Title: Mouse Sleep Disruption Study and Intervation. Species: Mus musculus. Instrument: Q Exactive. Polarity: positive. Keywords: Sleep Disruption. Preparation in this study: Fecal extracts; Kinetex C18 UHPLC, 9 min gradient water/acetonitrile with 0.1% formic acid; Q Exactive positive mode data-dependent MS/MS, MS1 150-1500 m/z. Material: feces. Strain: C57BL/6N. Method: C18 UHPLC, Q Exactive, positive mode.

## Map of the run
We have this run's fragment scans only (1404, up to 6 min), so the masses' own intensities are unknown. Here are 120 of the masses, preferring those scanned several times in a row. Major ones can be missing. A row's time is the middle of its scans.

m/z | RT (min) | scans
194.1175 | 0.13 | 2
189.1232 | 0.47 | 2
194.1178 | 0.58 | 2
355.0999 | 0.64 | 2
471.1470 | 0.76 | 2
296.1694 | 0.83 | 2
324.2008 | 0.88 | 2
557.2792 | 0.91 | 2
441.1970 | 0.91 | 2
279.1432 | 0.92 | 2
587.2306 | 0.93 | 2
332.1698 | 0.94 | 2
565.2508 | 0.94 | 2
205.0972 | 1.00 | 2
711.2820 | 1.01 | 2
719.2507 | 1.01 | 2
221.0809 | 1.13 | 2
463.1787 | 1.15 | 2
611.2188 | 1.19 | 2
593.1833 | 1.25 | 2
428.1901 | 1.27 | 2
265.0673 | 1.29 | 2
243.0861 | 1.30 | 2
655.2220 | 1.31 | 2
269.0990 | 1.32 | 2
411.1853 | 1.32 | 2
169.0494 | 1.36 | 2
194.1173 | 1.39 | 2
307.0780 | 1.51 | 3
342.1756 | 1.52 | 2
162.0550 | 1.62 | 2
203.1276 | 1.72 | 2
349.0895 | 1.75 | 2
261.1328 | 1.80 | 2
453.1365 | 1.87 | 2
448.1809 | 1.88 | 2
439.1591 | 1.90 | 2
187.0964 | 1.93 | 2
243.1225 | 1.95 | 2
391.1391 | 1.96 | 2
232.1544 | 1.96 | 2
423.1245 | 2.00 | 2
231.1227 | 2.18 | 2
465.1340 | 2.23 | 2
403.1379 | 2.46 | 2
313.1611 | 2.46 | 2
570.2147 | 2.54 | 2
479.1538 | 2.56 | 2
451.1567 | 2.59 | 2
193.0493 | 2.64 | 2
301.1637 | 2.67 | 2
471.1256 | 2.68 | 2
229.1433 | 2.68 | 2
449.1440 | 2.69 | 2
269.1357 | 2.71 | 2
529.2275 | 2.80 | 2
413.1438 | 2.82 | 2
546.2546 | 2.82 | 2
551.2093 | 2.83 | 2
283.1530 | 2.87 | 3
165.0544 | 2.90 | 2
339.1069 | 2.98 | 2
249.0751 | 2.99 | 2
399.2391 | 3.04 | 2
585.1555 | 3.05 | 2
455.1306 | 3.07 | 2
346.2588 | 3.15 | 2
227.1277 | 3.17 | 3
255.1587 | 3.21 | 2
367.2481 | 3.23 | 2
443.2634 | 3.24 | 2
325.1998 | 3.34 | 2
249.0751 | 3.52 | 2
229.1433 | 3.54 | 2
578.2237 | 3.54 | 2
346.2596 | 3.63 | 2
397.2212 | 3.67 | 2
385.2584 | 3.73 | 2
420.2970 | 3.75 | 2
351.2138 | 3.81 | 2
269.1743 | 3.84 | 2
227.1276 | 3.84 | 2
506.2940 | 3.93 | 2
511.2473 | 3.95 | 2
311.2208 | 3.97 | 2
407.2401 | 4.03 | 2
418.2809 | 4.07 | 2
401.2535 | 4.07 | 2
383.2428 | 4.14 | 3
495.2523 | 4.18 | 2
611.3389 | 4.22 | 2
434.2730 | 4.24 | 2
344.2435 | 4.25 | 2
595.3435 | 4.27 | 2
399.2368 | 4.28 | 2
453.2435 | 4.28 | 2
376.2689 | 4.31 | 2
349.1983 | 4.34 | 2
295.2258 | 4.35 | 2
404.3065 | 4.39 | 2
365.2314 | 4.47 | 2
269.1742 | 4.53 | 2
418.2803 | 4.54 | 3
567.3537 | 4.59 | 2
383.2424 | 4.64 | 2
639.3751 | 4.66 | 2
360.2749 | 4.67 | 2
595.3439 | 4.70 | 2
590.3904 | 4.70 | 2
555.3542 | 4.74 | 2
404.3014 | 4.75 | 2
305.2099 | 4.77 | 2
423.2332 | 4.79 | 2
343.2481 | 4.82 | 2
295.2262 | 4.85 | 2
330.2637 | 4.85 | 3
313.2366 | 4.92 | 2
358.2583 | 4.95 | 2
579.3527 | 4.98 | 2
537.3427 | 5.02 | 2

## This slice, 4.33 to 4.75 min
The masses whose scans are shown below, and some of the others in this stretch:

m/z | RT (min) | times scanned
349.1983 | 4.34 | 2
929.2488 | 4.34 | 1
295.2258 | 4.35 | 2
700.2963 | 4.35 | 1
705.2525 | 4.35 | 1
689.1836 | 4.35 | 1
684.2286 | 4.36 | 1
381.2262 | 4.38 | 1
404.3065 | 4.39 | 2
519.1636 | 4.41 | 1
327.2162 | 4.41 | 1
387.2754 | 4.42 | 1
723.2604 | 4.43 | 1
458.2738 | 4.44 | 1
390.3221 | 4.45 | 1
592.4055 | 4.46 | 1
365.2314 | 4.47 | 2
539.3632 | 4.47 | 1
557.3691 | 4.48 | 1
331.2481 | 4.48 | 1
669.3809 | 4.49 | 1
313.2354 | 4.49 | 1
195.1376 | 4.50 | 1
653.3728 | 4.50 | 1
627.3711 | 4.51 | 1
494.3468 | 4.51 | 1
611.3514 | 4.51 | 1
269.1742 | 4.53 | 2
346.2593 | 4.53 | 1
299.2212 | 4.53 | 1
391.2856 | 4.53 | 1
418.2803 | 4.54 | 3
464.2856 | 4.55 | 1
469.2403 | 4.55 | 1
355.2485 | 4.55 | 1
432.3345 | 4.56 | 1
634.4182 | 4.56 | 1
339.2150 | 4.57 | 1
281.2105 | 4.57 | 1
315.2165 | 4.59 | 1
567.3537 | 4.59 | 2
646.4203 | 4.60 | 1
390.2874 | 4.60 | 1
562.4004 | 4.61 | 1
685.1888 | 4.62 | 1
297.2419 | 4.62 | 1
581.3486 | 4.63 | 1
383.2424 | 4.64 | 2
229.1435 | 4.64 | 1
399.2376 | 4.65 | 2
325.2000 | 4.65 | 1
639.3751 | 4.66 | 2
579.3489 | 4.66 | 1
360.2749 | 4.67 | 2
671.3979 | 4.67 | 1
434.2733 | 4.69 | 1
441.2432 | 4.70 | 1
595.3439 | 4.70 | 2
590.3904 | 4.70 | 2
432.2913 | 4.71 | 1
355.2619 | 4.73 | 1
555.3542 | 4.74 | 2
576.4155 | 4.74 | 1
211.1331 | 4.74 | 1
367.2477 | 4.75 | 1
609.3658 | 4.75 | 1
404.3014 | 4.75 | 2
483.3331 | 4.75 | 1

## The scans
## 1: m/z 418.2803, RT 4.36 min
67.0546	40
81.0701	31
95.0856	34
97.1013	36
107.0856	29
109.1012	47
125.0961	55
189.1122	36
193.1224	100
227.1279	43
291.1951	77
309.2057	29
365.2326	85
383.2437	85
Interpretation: Ion C21H40NO7+, likely [M+NH4]+ of C21H36O7; structure open. Estimated probability 0.76.
Peak formulas, by exact mass: 383.2437: C21H35O6+ loss of H2O + NH3 | 365.2326: C21H33O5+ loss of 2 H2O + NH3 | 309.2057: C18H29O4+ | 291.1951: C18H27O3+ | 227.1279: C12H19O4+ | 193.1224: C12H17O2+ | 189.1122: C9H17O4+ | 125.0961: C8H13O+ | 109.1012: C8H13+ | 107.0856: C8H11+ | 97.1013: C7H13+ | 95.0856: C7H11+ | 81.0701: C6H9+ | 67.0546: C5H7+

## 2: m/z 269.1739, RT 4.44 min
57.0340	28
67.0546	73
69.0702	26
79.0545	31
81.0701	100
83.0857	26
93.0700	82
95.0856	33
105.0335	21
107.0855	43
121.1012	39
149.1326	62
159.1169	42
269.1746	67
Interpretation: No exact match. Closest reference: Dodecanedioic acid, O=C(O)CCCCCCCCCCC(=O)O ([M+H-H2O]+ 213.1485), shifted by +56.0262 (+C3H4O). That gives C15H25O4+. The formula is firmer than the structure.
Peak formulas, by exact mass: 269.1746: precursor | 159.1169: C12H15+ | 149.1326: C11H17+ | 121.1012: C9H13+ | 107.0855: C8H11+ | 95.0856: C7H11+ | 93.0700: C7H9+ | 83.0857: C6H11+ | 81.0701: C6H9+ | 79.0545: C6H7+ | 69.0702: C5H9+ | 67.0546: C5H7+ | 57.0340: C3H5O+

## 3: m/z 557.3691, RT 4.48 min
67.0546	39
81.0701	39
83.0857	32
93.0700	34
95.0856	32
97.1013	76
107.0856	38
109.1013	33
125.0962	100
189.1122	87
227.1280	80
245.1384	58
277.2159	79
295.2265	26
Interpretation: Best ion formula, uncertain: C30H53O9+. Another ion of the same compound would help confirm this. Estimated probability 0.55.
Peak formulas, by exact mass: 295.2265: C18H31O3+ | 277.2159: C18H29O2+ | 245.1384: C12H21O5+ | 227.1280: C12H19O4+ | 189.1122: C9H17O4+ | 125.0962: C8H13O+ | 109.1013: C8H13+ | 107.0856: C8H11+ | 97.1013: C7H13+ | 95.0856: C7H11+ | 93.0700: C7H9+ | 83.0857: C6H11+ | 81.0701: C6H9+ | 67.0546: C5H7+

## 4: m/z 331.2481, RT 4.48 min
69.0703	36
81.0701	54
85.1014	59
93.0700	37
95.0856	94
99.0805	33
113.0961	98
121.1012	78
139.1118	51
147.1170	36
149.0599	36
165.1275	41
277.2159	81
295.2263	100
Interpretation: Ion C18H35O5+, likely [M+H]+ of C18H34O5; structure open. Estimated probability 0.96.
Peak formulas, by exact mass: 295.2263: C18H31O3+ loss of 2 H2O | 277.2159: C18H29O2+ loss of 3 H2O | 165.1275: C11H17O+ | 149.0599: C9H9O2+ | 147.1170: C11H15+ | 139.1118: C9H15O+ | 121.1012: C9H13+ | 113.0961: C7H13O+ | 99.0805: C6H11O+ | 95.0856: C7H11+ | 93.0700: C7H9+ | 85.1014: C6H13+ | 81.0701: C6H9+ | 69.0703: C5H9+

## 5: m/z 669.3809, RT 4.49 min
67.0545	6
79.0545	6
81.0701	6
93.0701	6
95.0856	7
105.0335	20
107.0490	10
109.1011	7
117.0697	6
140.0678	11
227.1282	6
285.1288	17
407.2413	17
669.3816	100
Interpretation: Small ions: 117.0697 C9H9+, 109.1011 C8H13+, 95.0856 C7H11+, 93.0701 C7H9+, 81.0701 C6H9+, 79.0545 C6H7+, 67.0545 C5H7+.

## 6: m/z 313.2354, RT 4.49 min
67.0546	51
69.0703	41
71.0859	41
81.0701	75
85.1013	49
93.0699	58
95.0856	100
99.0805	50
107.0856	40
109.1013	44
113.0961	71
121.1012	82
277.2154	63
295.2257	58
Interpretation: The ion is C18H33O4+. Estimated probability 1.00.
Peak formulas, by exact mass: 295.2257: C18H31O3+ loss of H2O | 277.2154: C18H29O2+ loss of 2 H2O | 121.1012: C9H13+ | 113.0961: C7H13O+ | 109.1013: C8H13+ | 107.0856: C8H11+ | 99.0805: C6H11O+ | 95.0856: C7H11+ | 93.0699: C7H9+ | 85.1013: C6H13+ | 81.0701: C6H9+ | 71.0859: C5H11+ | 69.0703: C5H9+ | 67.0546: C5H7+

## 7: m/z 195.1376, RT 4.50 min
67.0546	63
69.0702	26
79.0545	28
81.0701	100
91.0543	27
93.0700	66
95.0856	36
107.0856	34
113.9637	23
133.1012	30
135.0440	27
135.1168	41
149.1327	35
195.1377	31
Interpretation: The ion is C12H19O2+. Estimated probability 1.00.
Peak formulas, by exact mass: 195.1377: precursor | 149.1327: C11H17+ loss of CH2O2 | 135.1168: C10H15+ loss of C2H4O2 | 133.1012: C10H13+ loss of C2H6O2 | 107.0856: C8H11+ loss of C4H8O2 | 95.0856: C7H11+ | 93.0700: C7H9+ | 91.0543: C7H7+ | 81.0701: C6H9+ | 79.0545: C6H7+ | 69.0702: C5H9+ | 67.0546: C5H7+

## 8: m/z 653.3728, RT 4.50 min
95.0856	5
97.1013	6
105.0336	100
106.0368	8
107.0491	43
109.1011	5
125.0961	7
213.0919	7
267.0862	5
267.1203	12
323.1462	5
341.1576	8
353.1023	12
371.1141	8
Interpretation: Small ions: 109.1011 C8H13+, 97.1013 C7H13+.

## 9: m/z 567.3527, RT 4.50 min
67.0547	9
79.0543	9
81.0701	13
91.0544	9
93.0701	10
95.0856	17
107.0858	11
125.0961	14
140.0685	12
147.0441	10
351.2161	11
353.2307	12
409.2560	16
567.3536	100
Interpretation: Small ions: 107.0858 C8H11+, 95.0856 C7H11+, 93.0701 C7H9+, 91.0544 C7H7+, 81.0701 C6H9+, 79.0543 C6H7+, 67.0547 C5H7+. Possible markers: 91.0544 (benzyl or tropylium).

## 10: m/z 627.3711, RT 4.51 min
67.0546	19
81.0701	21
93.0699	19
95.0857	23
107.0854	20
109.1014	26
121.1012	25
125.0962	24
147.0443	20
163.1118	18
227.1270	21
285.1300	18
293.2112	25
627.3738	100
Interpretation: Small ions: 125.0962 C8H13O+, 121.1012 C9H13+, 109.1014 C8H13+, 107.0854 C8H11+, 95.0857 C7H11+, 93.0699 C7H9+, 81.0701 C6H9+, 67.0546 C5H7+. Formula candidates: C33H55O11+, score 0.11.

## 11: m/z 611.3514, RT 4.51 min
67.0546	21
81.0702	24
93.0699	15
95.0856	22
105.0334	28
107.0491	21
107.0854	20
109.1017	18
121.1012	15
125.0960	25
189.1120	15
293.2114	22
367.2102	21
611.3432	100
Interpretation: Small ions: 121.1012 C9H13+, 109.1017 C8H13+, 107.0854 C8H11+, 95.0856 C7H11+, 93.0699 C7H9+, 81.0702 C6H9+, 67.0546 C5H7+.

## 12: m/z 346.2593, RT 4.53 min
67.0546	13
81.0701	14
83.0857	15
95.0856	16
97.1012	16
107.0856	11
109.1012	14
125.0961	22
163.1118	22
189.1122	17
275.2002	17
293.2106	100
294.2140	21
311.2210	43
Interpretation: Ion C18H36NO5+, likely [M+NH4]+ of C18H32O5; structure open. Estimated probability 0.96.
Peak formulas, by exact mass: 311.2210: C18H31O4+ loss of H2O + NH3 | 293.2106: C18H29O3+ loss of 2 H2O + NH3 | 275.2002: C18H27O2+ | 189.1122: C9H17O4+ | 163.1118: C11H15O+ | 125.0961: C8H13O+ | 109.1012: C8H13+ | 107.0856: C8H11+ | 97.1012: C7H13+ | 95.0856: C7H11+ | 83.0857: C6H11+ | 81.0701: C6H9+ | 67.0546: C5H7+

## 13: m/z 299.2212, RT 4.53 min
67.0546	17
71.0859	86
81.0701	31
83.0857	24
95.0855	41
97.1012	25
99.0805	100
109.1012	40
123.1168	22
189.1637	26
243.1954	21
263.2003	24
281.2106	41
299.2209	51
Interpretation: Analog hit: FA 18:2;O | [M+H]+ | delta +1.9793 | +O -CH2. Likely C17H30O4, observed as [M+H]+. The link is tentative.
Peak formulas, by exact mass: 299.2209: precursor | 281.2106: C17H29O3+ loss of H2O | 263.2003: C17H27O2+ loss of 2 H2O | 123.1168: C9H15+ | 109.1012: C8H13+ | 99.0805: C6H11O+ | 97.1012: C7H13+ | 95.0855: C7H11+ | 83.0857: C6H11+ | 81.0701: C6H9+ | 71.0859: C5H11+ | 67.0546: C5H7+

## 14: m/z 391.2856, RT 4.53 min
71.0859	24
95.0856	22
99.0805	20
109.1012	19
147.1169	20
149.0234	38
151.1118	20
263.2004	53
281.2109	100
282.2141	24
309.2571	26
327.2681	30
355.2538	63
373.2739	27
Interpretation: Best ion formula, uncertain: C24H39O4+. Estimated probability 0.86.
Peak formulas, by exact mass: 373.2739: C24H37O3+ loss of H2O | 327.2681: C23H35O+ loss of CH2O2 + H2O | 309.2571: C23H33+ | 281.2109: C17H29O3+ | 263.2004: C17H27O2+ | 151.1118: C10H15O+ | 149.0234: C8H5O3+ | 147.1169: C11H15+ | 109.1012: C8H13+ | 99.0805: C6H11O+ | 95.0856: C7H11+ | 71.0859: C5H11+

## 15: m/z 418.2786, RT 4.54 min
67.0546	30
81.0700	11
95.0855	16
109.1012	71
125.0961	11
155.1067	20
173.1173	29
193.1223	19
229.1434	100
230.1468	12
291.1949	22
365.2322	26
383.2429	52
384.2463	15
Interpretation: Ion C21H40NO7+, likely [M+NH4]+ of C21H36O7; structure open. This scan alone may not settle the call. Estimated probability 0.71.
Peak formulas, by exact mass: 383.2429: C21H35O6+ loss of H2O + NH3 | 365.2322: C21H33O5+ loss of 2 H2O + NH3 | 291.1949: C18H27O3+ | 229.1434: C12H21O4+ | 193.1223: C12H17O2+ | 173.1173: C9H17O3+ | 155.1067: C9H15O2+ | 125.0961: C8H13O+ | 109.1012: C8H13+ | 95.0855: C7H11+ | 81.0700: C6H9+ | 67.0546: C5H7+

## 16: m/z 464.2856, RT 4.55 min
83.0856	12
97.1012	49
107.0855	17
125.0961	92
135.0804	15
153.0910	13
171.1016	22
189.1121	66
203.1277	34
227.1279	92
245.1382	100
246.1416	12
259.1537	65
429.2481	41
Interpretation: Ion C22H42NO9+, likely [M+NH4]+ of C22H38O9; structure open. Estimated probability 0.99.
Structure candidates for C22H38O9 [M+NH4]+, most likely first: COC(=O)CCCCCCCC(=O)OCC(O)COC(=O)CCCCCCCC(=O)O (in silico), p=5% | COC(=O)CCCCCCCC(=O)OC(CO)COC(=O)CCCCCCCC(=O)O (in silico), p=4% | COC(=O)CCCCCCCC(=O)OCC(CO)OC(=O)CCCCCCCC(=O)O (in silico), p=4% | other, p=87%
Peak formulas, by exact mass: 429.2481: C22H37O8+ loss of H2O + NH3 | 259.1537: C13H23O5+ | 245.1382: C12H21O5+ | 227.1279: C12H19O4+ | 203.1277: C10H19O4+ | 189.1121: C9H17O4+ | 171.1016: C9H15O3+ | 153.0910: C9H13O2+ | 135.0804: C9H11O+ | 125.0961: C8H13O+ | 107.0855: C8H11+ | 97.1012: C7H13+ | 83.0856: C6H11+

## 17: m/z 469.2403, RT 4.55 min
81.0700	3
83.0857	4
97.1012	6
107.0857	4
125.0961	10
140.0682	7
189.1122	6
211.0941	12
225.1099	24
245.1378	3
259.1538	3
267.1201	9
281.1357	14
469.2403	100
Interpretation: Comes out with scan 16, and together they fit one molecule, C22H38O9, as [M+NH4]+ there and [M+Na]+ here. That would make the ion C22H38NaO9+.
Peak formulas, by exact mass: 469.2403: precursor | 281.1357: C13H22NaO5+ | 267.1201: C12H20NaO5+ | 259.1538: C13H23O5+ | 245.1378: C12H21O5+ | 225.1099: C10H18NaO4+ | 211.0941: C9H16NaO4+ | 189.1122: C9H17O4+ | 125.0961: C8H13O+ | 107.0857: C8H11+ | 97.1012: C7H13+ | 83.0857: C6H11+ | 81.0700: C6H9+

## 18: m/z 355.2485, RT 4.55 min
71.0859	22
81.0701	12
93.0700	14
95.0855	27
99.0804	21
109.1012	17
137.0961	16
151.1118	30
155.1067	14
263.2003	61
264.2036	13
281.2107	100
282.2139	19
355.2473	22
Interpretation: Ion C20H35O5+, likely [M+H]+ of C20H34O5; structure open. Estimated probability 0.79.
Peak formulas, by exact mass: 355.2473: precursor | 281.2107: C17H29O3+ loss of C3H6O2 | 263.2003: C17H27O2+ loss of C3H8O3 | 155.1067: C9H15O2+ | 151.1118: C10H15O+ | 137.0961: C9H13O+ | 109.1012: C8H13+ | 99.0804: C6H11O+ | 95.0855: C7H11+ | 93.0700: C7H9+ | 81.0701: C6H9+ | 71.0859: C5H11+

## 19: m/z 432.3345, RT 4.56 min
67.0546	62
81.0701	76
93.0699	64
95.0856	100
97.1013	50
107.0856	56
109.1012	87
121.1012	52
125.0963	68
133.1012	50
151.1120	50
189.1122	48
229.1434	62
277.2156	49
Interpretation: Small ions: 151.1120 C10H15O+, 133.1012 C10H13+, 125.0963 C8H13O+, 121.1012 C9H13+, 109.1012 C8H13+, 107.0856 C8H11+, 97.1013 C7H13+, 95.0856 C7H11+, 93.0699 C7H9+, 81.0701 C6H9+, 67.0546 C5H7+.

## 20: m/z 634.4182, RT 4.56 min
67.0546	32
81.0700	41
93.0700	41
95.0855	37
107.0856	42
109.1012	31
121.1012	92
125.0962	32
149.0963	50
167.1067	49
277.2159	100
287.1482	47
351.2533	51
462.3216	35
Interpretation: Small ions: 149.0963 C10H13O+, 125.0962 C8H13O+, 121.1012 C9H13+, 109.1012 C8H13+, 107.0856 C8H11+, 95.0855 C7H11+, 93.0700 C7H9+, 81.0700 C6H9+, 67.0546 C5H7+.

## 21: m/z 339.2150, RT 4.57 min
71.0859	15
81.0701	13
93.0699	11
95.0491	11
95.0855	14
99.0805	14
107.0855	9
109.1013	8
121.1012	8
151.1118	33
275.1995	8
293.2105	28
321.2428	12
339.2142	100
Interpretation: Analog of FA 18:3;O; mass difference +43.9898, +CO2. Formula C19H30O5, [M+H]+. Treat the relationship as a lead only.
Peak formulas, by exact mass: 339.2142: precursor | 151.1118: C10H15O+ | 121.1012: C9H13+ | 109.1013: C8H13+ | 107.0855: C8H11+ | 99.0805: C6H11O+ | 95.0855: C7H11+ | 95.0491: C6H7O+ | 93.0699: C7H9+ | 81.0701: C6H9+ | 71.0859: C5H11+

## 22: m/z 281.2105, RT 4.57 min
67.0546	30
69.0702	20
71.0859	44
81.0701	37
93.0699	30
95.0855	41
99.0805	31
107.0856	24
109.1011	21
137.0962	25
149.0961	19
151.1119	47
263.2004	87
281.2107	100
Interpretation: Comes out with scan 13, and the two masses fit one molecule, C17H30O4, as [M+H]+ there and [M+H-H2O]+ here. That would make the ion C17H29O3+.
Peak formulas, by exact mass: 281.2107: precursor | 263.2004: C17H27O2+ loss of H2O | 151.1119: C10H15O+ | 149.0961: C10H13O+ | 137.0962: C9H13O+ | 109.1011: C8H13+ | 107.0856: C8H11+ | 99.0805: C6H11O+ | 95.0855: C7H11+ | 93.0699: C7H9+ | 81.0701: C6H9+ | 71.0859: C5H11+ | 69.0702: C5H9+ | 67.0546: C5H7+

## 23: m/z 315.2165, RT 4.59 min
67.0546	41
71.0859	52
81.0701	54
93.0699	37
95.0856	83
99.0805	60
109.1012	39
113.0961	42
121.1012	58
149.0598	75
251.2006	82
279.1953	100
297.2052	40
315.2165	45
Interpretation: Ion C17H31O5+, likely [M+H]+ of C17H30O5; structure open. Estimated probability 0.80.
Peak formulas, by exact mass: 315.2165: precursor | 297.2052: C17H29O4+ loss of H2O | 279.1953: C17H27O3+ loss of 2 H2O | 251.2006: C16H27O2+ loss of CH2O2 + H2O | 149.0598: C9H9O2+ | 121.1012: C9H13+ | 113.0961: C7H13O+ | 109.1012: C8H13+ | 99.0805: C6H11O+ | 95.0856: C7H11+ | 93.0699: C7H9+ | 81.0701: C6H9+ | 71.0859: C5H11+ | 67.0546: C5H7+

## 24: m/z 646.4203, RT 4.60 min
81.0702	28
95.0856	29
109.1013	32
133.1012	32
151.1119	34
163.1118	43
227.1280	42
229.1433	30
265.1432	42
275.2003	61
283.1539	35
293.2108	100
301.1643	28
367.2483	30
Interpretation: Small ions: 151.1119 C10H15O+, 133.1012 C10H13+, 109.1013 C8H13+, 95.0856 C7H11+, 81.0702 C6H9+. Formula candidates: C37H61NO6P+, score 0.13.

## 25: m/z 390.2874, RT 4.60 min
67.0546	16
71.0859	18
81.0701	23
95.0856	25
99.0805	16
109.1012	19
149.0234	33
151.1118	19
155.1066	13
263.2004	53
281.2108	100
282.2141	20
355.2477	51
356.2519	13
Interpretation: Small ions: 151.1118 C10H15O+, 109.1012 C8H13+, 95.0856 C7H11+, 81.0701 C6H9+, 71.0859 C5H11+, 67.0546 C5H7+.

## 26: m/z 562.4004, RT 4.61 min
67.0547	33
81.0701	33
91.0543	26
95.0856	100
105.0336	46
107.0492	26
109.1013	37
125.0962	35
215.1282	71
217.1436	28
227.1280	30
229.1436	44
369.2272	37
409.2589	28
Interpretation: Small ions: 125.0962 C8H13O+, 109.1013 C8H13+, 107.0492 C7H7O+, 95.0856 C7H11+, 91.0543 C7H7+, 81.0701 C6H9+, 67.0547 C5H7+. Possible markers: 91.0543 (benzyl or tropylium).

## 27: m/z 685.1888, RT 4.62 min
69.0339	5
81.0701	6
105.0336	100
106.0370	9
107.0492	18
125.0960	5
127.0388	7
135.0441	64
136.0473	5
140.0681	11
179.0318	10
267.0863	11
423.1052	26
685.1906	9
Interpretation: Small ions: 81.0701 C6H9+, 69.0339 C4H5O+.

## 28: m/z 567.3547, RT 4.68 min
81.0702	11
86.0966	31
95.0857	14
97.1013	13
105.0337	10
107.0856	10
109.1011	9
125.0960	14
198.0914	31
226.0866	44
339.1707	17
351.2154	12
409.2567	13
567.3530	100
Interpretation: Small ions: 109.1011 C8H13+, 107.0856 C8H11+, 97.1013 C7H13+, 95.0857 C7H11+, 86.0966 C5H12N+, 81.0702 C6H9+. Possible markers: 86.0966 (leucine or isoleucine immonium).

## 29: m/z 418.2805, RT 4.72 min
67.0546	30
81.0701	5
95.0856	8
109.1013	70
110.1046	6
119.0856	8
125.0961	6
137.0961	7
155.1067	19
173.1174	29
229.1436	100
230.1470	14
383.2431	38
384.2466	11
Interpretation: Best ion formula, uncertain: C21H40NO7+. Estimated probability 0.56.
Peak formulas, by exact mass: 383.2431: C21H35O6+ loss of H2O + NH3 | 229.1436: C12H21O4+ | 173.1174: C9H17O3+ | 155.1067: C9H15O2+ | 137.0961: C9H13O+ | 125.0961: C8H13O+ | 119.0856: C9H11+ | 109.1013: C8H13+ | 95.0856: C7H11+ | 81.0701: C6H9+ | 67.0546: C5H7+

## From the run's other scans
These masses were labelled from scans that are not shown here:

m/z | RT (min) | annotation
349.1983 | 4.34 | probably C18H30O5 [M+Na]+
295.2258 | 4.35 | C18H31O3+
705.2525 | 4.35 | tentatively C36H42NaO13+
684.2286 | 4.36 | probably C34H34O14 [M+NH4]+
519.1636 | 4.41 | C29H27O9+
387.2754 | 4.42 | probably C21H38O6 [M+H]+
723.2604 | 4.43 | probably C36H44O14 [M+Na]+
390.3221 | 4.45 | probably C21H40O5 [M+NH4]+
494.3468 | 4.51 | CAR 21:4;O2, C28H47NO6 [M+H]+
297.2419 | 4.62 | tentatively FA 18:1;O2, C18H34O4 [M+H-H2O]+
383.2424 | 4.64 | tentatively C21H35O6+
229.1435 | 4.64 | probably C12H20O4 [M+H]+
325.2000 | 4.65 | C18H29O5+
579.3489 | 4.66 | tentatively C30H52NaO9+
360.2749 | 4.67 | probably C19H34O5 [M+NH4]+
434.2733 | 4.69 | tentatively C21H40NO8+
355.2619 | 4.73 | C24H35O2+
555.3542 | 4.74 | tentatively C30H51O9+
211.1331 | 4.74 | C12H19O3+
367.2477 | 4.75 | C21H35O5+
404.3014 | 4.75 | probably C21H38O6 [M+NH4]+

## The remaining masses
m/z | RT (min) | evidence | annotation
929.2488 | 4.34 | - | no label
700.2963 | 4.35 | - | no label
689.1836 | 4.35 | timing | probably [M+Na]+ of the molecule that gives 684.2286 (C34H34O14)
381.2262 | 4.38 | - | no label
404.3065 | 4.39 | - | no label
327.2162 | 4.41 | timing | probably [M+H]+ of the molecule that gives 349.1983 (C18H30O5)
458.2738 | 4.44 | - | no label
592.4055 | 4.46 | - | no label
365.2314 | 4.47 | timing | probably [M+H-2H2O]+ of the molecule that gives 418.2803 (C21H36O7)
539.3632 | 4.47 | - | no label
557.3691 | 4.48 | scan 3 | tentatively C30H53O9+
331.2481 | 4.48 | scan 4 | probably C18H34O5 [M+H]+
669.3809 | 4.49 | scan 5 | no label
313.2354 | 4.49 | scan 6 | C18H33O4+
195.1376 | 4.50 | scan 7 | C12H19O2+
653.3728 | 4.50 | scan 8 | no label
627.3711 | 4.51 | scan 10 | no label
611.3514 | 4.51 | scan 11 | no label
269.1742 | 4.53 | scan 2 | C15H25O4+
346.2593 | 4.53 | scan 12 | probably C18H32O5 [M+NH4]+
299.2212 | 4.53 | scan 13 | probably C17H30O4 [M+H]+
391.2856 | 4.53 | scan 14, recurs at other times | tentatively C24H39O4+ (perhaps background, or a peak's tail)
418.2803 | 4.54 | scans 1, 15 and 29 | probably C21H36O7 [M+NH4]+
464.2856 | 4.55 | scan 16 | probably C22H38O9 [M+NH4]+
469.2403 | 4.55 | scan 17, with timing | probably [M+Na]+ of the molecule that gives 464.2856 (C22H38O9)
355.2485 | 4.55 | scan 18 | probably C20H34O5 [M+H]+
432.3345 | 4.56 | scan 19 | no label
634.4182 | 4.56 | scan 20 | no label
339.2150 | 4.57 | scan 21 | probably C19H30O5 [M+H]+
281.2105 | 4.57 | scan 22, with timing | probably [M+H-H2O]+ of the molecule that gives 299.2212 (C17H30O4)
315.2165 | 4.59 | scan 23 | probably C17H30O5 [M+H]+
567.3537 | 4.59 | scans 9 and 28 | no label
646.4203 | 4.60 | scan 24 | no label
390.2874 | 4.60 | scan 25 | no label
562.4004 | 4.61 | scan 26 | no label
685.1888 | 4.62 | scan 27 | no label
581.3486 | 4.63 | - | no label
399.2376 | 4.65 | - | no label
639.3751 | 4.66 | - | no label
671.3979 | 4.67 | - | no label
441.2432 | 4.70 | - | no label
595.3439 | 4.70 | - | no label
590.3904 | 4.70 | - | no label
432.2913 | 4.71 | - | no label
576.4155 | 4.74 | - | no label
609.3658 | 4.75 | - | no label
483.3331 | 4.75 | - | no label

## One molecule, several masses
- At 4.34 min, 2 masses probably come from one molecule, C18H30O5: 349.1983 [M+Na]+ and 327.2162 [M+H]+.
- At 4.36 min, 2 masses probably come from one molecule, C34H34O14: 684.2286 [M+NH4]+ and 689.1836 [M+Na]+.
- At 4.53 min, 2 masses probably come from one molecule, C17H30O4: 299.2212 [M+H]+ and 281.2105 [M+H-H2O]+.
- At 4.54 min, 2 masses probably come from one molecule, C21H36O7: 418.2803 [M+NH4]+ and 365.2314 [M+H-2H2O]+.
- At 4.55 min, 2 masses probably come from one molecule, C22H38O9: 464.2856 [M+NH4]+ and 469.2403 [M+Na]+.